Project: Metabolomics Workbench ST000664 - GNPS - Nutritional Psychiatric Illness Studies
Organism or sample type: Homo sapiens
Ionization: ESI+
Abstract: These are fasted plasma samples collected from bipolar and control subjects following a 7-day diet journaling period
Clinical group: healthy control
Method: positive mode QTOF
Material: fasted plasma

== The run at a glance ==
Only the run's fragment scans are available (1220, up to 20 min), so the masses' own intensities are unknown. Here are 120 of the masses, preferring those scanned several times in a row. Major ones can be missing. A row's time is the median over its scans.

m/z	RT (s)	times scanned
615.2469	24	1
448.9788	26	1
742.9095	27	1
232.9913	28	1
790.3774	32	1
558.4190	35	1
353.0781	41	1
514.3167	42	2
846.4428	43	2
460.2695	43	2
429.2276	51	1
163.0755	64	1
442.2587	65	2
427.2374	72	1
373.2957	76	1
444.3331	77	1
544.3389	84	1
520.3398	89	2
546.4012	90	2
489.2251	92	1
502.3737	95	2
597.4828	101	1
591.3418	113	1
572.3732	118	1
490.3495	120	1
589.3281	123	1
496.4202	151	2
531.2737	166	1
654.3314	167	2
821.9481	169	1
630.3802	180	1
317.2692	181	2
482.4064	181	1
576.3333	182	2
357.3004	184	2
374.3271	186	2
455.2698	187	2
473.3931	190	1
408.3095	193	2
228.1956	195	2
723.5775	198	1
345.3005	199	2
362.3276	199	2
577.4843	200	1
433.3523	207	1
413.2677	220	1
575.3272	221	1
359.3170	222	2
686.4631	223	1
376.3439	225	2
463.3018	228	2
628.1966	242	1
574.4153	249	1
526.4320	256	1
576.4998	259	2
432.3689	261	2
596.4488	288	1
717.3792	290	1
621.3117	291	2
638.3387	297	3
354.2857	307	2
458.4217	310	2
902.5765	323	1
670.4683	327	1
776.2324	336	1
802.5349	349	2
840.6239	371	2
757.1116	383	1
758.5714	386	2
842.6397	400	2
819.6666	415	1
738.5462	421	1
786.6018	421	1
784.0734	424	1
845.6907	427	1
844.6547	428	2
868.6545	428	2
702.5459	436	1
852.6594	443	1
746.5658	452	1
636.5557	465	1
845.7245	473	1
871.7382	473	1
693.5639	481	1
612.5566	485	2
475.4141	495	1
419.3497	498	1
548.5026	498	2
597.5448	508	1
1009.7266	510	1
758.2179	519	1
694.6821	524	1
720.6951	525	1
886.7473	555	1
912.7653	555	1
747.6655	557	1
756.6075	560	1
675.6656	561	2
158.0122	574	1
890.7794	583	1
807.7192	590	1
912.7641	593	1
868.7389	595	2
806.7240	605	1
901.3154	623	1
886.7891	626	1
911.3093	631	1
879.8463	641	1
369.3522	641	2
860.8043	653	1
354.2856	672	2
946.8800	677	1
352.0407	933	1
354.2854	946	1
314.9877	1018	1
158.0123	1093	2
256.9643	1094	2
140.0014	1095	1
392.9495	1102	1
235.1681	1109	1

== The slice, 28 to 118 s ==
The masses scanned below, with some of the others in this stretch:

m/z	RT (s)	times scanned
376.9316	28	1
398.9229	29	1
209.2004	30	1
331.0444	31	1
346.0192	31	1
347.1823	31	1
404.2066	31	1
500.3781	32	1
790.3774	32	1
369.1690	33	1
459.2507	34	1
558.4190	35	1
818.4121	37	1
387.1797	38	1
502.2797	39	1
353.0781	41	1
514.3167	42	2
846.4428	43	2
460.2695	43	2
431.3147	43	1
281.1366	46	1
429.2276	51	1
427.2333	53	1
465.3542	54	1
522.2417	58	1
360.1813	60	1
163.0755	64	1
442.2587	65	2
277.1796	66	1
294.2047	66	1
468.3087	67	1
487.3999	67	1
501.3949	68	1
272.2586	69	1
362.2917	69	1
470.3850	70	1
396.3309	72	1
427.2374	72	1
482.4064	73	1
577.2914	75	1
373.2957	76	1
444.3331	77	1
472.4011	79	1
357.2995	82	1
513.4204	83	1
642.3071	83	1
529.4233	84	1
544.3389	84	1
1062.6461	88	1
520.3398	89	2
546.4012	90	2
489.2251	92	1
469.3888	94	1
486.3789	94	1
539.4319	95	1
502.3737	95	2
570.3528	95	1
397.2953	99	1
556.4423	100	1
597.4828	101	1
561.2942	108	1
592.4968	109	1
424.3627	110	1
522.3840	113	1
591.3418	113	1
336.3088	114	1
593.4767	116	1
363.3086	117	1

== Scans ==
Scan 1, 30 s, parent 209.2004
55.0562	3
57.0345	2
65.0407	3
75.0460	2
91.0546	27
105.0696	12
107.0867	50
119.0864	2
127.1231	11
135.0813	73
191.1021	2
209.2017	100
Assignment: Ion formula probably C13H25N2+.
Peak assignments: 91.0546 C7H7+ | 105.0696 C8H9+ | 107.0867 C8H11+ | 127.1231 C7H15N2+ loss of C6H10 | 209.2017 C13H25N2+ precursor

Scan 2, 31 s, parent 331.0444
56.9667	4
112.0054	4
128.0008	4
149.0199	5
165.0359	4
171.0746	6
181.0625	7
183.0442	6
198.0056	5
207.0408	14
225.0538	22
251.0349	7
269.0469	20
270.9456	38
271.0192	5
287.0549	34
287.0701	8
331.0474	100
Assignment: Ion formula probably C16H11O8+. This scan alone may not settle the call.

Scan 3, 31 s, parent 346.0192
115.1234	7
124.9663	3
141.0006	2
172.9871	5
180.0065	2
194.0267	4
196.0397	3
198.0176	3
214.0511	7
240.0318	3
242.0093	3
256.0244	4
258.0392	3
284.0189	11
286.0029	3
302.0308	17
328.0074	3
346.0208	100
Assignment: Reads as metal adduct ion.

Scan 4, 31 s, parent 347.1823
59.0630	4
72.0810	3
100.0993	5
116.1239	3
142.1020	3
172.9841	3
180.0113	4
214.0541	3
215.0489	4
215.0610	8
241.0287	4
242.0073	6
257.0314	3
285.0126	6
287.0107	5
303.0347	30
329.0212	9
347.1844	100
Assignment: Small ions: 72.0810 C4H10N+.

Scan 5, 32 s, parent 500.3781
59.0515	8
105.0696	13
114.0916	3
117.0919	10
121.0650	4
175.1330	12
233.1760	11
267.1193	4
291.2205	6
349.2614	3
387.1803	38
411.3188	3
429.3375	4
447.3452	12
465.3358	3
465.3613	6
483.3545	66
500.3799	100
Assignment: Tentatively PPG (8), CC(O)COC(C)COC(C)COC(C)COC(C)COC(C)COC(C)COC(C)CO (C24H50O9, [M+NH4]+). Class: Organooxygen compounds.
Structure candidates for C24H50O9 [M+NH4]+, most likely first: PPG (8), CC(O)COC(C)COC(C)COC(C)COC(C)COC(C)COC(C)COC(C)CO: 69% | CC(O)COC(C)COC(C)COC(C)COCC(C)OCC(C)OCC(C)OCC(C)O: 8% | OCCCOCCCOCCCOCCCOCCCOCCCOCCCOCCCO: 4% | not listed: 19%
Peak assignments: 105.0696 C8H9+ | 117.0919 C6H13O2+ | 121.0650 C8H9O+ | 175.1330 C9H19O3+ | 233.1760 C12H25O4+ | 483.3545 C24H51O9+ loss of NH3 | 500.3799 C24H54NO9+ precursor

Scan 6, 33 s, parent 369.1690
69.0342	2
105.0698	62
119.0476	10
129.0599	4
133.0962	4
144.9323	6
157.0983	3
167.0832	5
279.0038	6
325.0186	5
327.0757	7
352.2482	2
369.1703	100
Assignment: Ion formula probably C22H25O5+. This ion alone may not settle the call.
Peak assignments: 105.0698 C8H9+ | 369.1703 C22H25O5+ precursor

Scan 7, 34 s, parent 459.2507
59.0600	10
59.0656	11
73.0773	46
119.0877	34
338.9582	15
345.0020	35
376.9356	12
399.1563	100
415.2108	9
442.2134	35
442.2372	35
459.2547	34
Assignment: Small ions: 73.0773 C3H9N2+, 59.0600 C2H7N2+.

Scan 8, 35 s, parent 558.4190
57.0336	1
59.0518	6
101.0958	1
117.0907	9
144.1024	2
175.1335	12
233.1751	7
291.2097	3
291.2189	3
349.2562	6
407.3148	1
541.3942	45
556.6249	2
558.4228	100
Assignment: Tentatively PPG (9), CC(O)COC(C)COC(C)COC(C)COC(C)COC(C)COC(C)COC(C)COC(C)CO (C27H56O10, [M+NH4]+).
Structure candidates for C27H56O10 [M+NH4]+, most likely first: PPG (9), CC(O)COC(C)COC(C)COC(C)COC(C)COC(C)COC(C)COC(C)COC(C)CO: 66% | not listed: 34%
Peak assignments: 117.0907 C6H13O2+ | 175.1335 C9H19O3+ | 233.1751 C12H25O4+ | 291.2097 C22H27+ | 291.2189 C15H31O5+ | 541.3942 C27H57O10+ loss of NH3 | 558.4228 C27H60NO10+ precursor

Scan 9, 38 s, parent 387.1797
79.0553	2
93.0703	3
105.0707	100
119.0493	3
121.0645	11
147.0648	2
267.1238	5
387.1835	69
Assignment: Tentatively Cc1ccc(C2OC3COC(c4ccc(C)cc4)OC3C(C(O)CO)O2)cc1 (C22H26O6, [M+H]+).
Structure candidates for C22H26O6 [M+H]+, most likely first: Cc1ccc(C2OC3COC(c4ccc(C)cc4)OC3C(C(O)CO)O2)cc1: 50% | Cc1ccc(C2OCC(C3OC(c4ccc(C)cc4)OC3C(O)CO)O2)cc1: 5% | Cc1ccc(C2OCC(C(O)C(O)C3COC(c4ccc(C)cc4)O3)O2)cc1: 4% | not listed: 41%
Peak assignments: 105.0707 C8H9+ | 121.0645 C8H9O+ | 267.1238 C14H19O5+ | 387.1835 C22H27O6+ precursor

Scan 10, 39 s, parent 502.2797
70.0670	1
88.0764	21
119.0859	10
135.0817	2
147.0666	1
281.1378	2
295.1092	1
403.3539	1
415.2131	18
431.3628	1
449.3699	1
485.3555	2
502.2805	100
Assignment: Small ions: 135.0817 C9H11O+, 119.0859 C9H11+, 88.0764 C4H10NO+. Tentative formulas, best first: C28H40NO7+ 0.41.

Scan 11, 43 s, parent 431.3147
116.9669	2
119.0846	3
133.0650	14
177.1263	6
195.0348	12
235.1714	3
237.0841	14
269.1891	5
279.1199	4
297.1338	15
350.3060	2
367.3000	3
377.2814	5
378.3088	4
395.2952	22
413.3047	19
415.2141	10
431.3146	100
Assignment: Tentatively CC(CCCC(C)C1CCC2C3C(O)CC4=CC(=O)CCC4(C)C3CCC12C)C(=O)O (C27H42O4, [M+H]+).

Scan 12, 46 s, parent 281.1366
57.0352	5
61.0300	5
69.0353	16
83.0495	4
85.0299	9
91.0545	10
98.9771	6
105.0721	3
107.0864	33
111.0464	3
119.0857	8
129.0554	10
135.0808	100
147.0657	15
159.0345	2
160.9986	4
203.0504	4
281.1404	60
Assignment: Ion formula C15H21O5+; adduct and structure open.
Structure candidates for C15H22O6 [M+H-H2O]+, most likely first: Cc1ccc(C2OC(CO)C(O)C(C(O)CO)O2)cc1C: 27% | Cc1ccc(C2OCC(O)C(C(O)C(O)CO)O2)cc1C: 9% | Cc1ccc(C2OCC(O)C(C(O)C(O)CO)O2)c(C)c1: 7% | not listed: 57%
Peak assignments: 83.0495 C5H7O+ | 85.0299 C4H5O2+ | 91.0545 C7H7+ | 107.0864 C8H11+ | 119.0857 C9H11+ | 129.0554 C6H9O3+ | 135.0808 C9H11O+ | 147.0657 C6H11O4+ | 281.1404 C15H21O5+ precursor

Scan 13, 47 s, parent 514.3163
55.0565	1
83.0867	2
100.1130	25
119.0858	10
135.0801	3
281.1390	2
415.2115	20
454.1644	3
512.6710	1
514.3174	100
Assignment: Small ions: 119.0858 C9H11+, 100.1130 C6H14N+, 83.0867 C6H11+. Tentative formulas, best first: C30H44NO6+ 0.45.

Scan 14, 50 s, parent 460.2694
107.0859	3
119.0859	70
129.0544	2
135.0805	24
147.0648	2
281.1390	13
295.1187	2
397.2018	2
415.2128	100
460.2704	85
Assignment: Ion formula probably C26H38NO6+.
Peak assignments: 119.0859 C9H11+ | 135.0805 C9H11O+ | 281.1390 C15H21O5+ | 415.2128 C24H31O6+ loss of C2H7N | 460.2704 C26H38NO6+ precursor

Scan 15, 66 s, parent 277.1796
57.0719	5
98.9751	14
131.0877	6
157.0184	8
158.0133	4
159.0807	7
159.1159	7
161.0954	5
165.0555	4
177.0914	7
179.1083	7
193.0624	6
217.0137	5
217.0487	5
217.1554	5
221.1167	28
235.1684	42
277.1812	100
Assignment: Ion C17H25O3+, likely [M+H]+ of C17H24O3; structure open.
Peak assignments: 159.0807 C11H11O+ | 161.0954 C11H13O+ | 165.0555 C9H9O3+ | 177.0914 C11H13O2+ | 179.1083 C11H15O2+ loss of C6H10O | 221.1167 C13H17O3+ loss of C4H8 | 235.1684 C15H23O2+ loss of C2H2O | 277.1812 C17H25O3+ precursor

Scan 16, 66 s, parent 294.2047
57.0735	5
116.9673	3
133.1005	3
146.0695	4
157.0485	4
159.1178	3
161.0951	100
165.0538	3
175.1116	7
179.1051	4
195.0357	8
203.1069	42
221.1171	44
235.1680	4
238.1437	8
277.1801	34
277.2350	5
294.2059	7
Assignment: Elutes with scan 15, and the two masses fit one molecule, C17H24O3, as [M+H]+ there and [M+NH4]+ here. So this ion is probably C17H28NO3+.

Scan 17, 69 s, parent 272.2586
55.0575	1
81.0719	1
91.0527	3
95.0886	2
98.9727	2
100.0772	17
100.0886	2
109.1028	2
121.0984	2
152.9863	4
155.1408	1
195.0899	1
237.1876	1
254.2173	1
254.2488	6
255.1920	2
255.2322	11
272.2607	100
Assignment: Ion C16H34NO2+, likely [M+H]+ of C16H33NO2; structure open. This scan alone may not settle the call.
Structure candidates for C16H33NO2 [M+H]+, most likely first: 4-dodecyl-4-oxidomorpholin-4-ium, CCCCCCCCCCCC[N+]1([O-])CCOCC1: 17% | not listed: 83%
Peak assignments: 100.0772 C5H10NO+ | 109.1028 C8H13+ | 254.2488 C16H32NO+ loss of H2O | 255.2322 C16H31O2+ loss of NH3 | 272.2607 C16H34NO2+ precursor

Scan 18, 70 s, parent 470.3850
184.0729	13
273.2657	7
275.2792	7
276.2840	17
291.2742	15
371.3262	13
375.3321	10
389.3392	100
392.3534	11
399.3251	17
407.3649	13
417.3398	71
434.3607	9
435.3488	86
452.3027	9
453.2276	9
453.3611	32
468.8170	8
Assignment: Ion formula C27H52NO5+; adduct and structure open.
Peak assignments: 392.3534 C25H46NO2+ loss of C2H6O3 | 399.3251 C27H43O2+ | 417.3398 C27H45O3+ loss of 2 H2O + NH3 | 434.3607 C27H48NO3+ loss of 2 H2O | 435.3488 C27H47O4+ loss of H2O + NH3 | 453.3611 C27H49O5+ loss of NH3

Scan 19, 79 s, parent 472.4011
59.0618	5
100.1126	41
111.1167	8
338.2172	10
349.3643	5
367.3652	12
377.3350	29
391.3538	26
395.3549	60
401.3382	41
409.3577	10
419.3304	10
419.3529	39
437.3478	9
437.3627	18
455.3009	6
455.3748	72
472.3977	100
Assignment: Ion formula C27H54NO5+; adduct and structure open.
Peak assignments: 111.1167 C8H15+ | 395.3549 C25H47O3+ loss of C2H7NO2 | 419.3529 C27H47O3+ loss of 2 H2O + NH3 | 437.3627 C27H49O4+ loss of H2O + NH3 | 455.3748 C27H51O5+ loss of NH3 | 472.3977 C27H54NO5+ precursor

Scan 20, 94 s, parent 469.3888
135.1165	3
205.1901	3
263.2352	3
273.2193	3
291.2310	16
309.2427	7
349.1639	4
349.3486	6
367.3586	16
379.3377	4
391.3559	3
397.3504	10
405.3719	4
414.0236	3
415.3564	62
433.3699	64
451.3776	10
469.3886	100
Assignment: Ion formula C28H53O5+; adduct and structure open.
Peak assignments: 135.1165 C10H15+ | 309.2427 C19H33O3+ | 349.3486 C24H45O+ | 367.3586 C24H47O2+ | 379.3377 C28H43+ | 391.3559 C26H47O2+ loss of C2H6O3 | 397.3504 C28H45O+ | 405.3719 C27H49O2+ loss of CH2O2 + H2O | 415.3564 C28H47O2+ loss of 3 H2O | 433.3699 C28H49O3+ loss of 2 H2O | 451.3776 C28H51O4+ loss of H2O | 469.3886 C28H53O5+ precursor

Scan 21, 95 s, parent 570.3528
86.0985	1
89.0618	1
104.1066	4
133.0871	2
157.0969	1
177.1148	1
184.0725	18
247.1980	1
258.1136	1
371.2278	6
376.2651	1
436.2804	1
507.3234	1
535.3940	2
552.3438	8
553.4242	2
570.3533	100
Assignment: Ion formula C30H53NO7P+; adduct and structure open. Class: Glycerophospholipids.
Peak assignments: 104.1066 C5H14NO+ | 184.0725 C5H15NO4P+ | 258.1136 C15H16NO3+ | 552.3438 C30H51NO6P+ loss of H2O | 570.3533 C30H53NO7P+ precursor

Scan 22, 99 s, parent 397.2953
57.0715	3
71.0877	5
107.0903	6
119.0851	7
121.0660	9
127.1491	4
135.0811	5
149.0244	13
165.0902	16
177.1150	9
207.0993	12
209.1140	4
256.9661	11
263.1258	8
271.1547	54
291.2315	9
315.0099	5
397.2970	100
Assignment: Ion C23H41O5+, likely [M+H]+ of C23H40O5; structure open.
Peak assignments: 119.0851 C9H11+ | 121.0660 C8H9O+ | 127.1491 C9H19+ | 135.0811 C9H11O+ | 149.0244 C8H5O3+ | 165.0902 C10H13O2+ | 271.1547 C14H23O5+ | 291.2315 C19H31O2+ | 397.2970 C23H41O5+ precursor

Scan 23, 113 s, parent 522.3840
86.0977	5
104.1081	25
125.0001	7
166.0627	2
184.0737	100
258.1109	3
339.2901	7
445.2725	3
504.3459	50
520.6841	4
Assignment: Small ions: 104.1081 C5H14NO+, 86.0977 C5H12N+. Possible markers: 104.1081 (choline). Tentative formulas, best first: C27H56NO6S+ 0.16.

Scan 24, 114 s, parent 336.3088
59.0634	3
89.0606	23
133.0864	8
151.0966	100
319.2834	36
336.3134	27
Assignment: [M+NH4]+ of C18H38O4; a weak lead is Triethylene Glycol Monododecyl Ether, CCCCCCCCCCCCOCCOCCOCCO or something close to it. Class: Organooxygen compounds.
Peak assignments: 151.0966 C6H15O4+ | 319.2834 C18H39O4+ loss of NH3 | 336.3134 C18H42NO4+ precursor

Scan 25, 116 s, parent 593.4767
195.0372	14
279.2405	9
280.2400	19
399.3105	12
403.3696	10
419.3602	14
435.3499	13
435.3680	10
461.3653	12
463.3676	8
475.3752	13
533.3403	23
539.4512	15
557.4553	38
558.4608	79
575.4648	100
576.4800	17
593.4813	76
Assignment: Ion formula C36H65O6+; adduct and structure open.
Peak assignments: 399.3105 C23H43O5+ | 435.3499 C27H47O4+ | 435.3680 C24H51O6+ | 461.3653 C29H49O4+ | 539.4512 C36H59O3+ loss of 3 H2O | 557.4553 C36H61O4+ loss of 2 H2O | 575.4648 C36H63O5+ loss of H2O | 576.4800 C36H64O5+• | 593.4813 C36H65O6+ precursor

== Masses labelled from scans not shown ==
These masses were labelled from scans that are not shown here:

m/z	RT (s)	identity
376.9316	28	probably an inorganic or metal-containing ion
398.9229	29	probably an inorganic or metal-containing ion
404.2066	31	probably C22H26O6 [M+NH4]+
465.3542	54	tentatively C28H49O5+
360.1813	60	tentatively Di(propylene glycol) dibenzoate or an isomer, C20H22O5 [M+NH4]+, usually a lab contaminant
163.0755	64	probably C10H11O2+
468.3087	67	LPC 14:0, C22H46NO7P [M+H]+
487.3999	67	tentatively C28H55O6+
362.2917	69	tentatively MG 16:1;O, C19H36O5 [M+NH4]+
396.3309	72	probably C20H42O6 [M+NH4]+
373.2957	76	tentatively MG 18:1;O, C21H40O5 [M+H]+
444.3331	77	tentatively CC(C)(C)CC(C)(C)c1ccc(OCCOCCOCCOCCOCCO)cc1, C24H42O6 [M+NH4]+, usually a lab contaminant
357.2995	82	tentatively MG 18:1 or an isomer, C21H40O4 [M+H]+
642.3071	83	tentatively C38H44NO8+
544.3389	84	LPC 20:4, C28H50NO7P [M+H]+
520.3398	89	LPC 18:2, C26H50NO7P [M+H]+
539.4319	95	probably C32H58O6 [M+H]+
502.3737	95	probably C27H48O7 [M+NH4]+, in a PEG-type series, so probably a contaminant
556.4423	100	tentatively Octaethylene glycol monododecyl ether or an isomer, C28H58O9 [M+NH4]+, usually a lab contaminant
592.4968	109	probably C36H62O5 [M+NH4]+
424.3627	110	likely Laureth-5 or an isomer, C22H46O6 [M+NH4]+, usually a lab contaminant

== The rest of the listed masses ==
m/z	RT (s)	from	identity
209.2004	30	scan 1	tentatively C13H25N2+
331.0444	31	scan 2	tentatively C16H11O8+
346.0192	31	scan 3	probably a metal adduct ion
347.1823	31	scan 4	unassigned
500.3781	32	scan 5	tentatively PPG (8), C24H50O9 [M+NH4]+, usually a lab contaminant
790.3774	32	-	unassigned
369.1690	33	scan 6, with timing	probably [M+H-H2O]+ of the molecule that gives 404.2066 (C22H26O6)
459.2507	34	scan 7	unassigned
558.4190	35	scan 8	tentatively PPG (9), C27H56O10 [M+NH4]+, usually a lab contaminant
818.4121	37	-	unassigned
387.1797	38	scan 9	tentatively Cc1ccc(C2OC3COC(c4ccc(C)cc4)OC3C(C(O)CO)O2)cc1, C22H26O6 [M+H]+
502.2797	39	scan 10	unassigned
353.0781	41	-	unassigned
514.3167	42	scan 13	unassigned
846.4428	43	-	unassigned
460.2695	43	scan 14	tentatively C26H38NO6+
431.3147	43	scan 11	tentatively CC(CCCC(C)C1CCC2C3C(O)CC4=CC(=O)CCC4(C)C3CCC12C)C(=O)O, C27H42O4 [M+H]+
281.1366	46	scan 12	C15H21O5+
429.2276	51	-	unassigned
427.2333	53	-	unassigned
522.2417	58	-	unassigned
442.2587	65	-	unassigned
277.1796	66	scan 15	probably C17H24O3 [M+H]+
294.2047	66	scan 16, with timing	probably [M+NH4]+ of the molecule that gives 277.1796 (C17H24O3)
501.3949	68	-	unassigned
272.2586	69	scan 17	probably C16H33NO2 [M+H]+
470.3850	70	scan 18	C27H52NO5+
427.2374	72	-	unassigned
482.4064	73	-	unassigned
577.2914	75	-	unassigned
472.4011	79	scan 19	C27H54NO5+
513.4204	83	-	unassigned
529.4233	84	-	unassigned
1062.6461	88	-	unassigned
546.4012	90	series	probably a PEG-type polymer or detergent, in a series with steps of C2H4O
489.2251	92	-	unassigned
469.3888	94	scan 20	C28H53O5+
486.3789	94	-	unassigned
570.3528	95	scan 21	C30H53NO7P+
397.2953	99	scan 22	probably C23H40O5 [M+H]+
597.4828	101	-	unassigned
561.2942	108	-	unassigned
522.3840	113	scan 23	unassigned
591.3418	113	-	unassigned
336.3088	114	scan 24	tentatively Triethylene Glycol Monododecyl Ether or an isomer, C18H38O4 [M+NH4]+, usually a lab contaminant
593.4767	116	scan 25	C36H65O6+
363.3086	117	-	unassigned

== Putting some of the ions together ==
- At 31 s, 2 masses probably come from one molecule, C22H26O6: 404.2066 [M+NH4]+ and 369.1690 [M+H-H2O]+.
- At 66 s, 2 masses probably come from one molecule, C17H24O3: 277.1796 [M+H]+ and 294.2047 [M+NH4]+.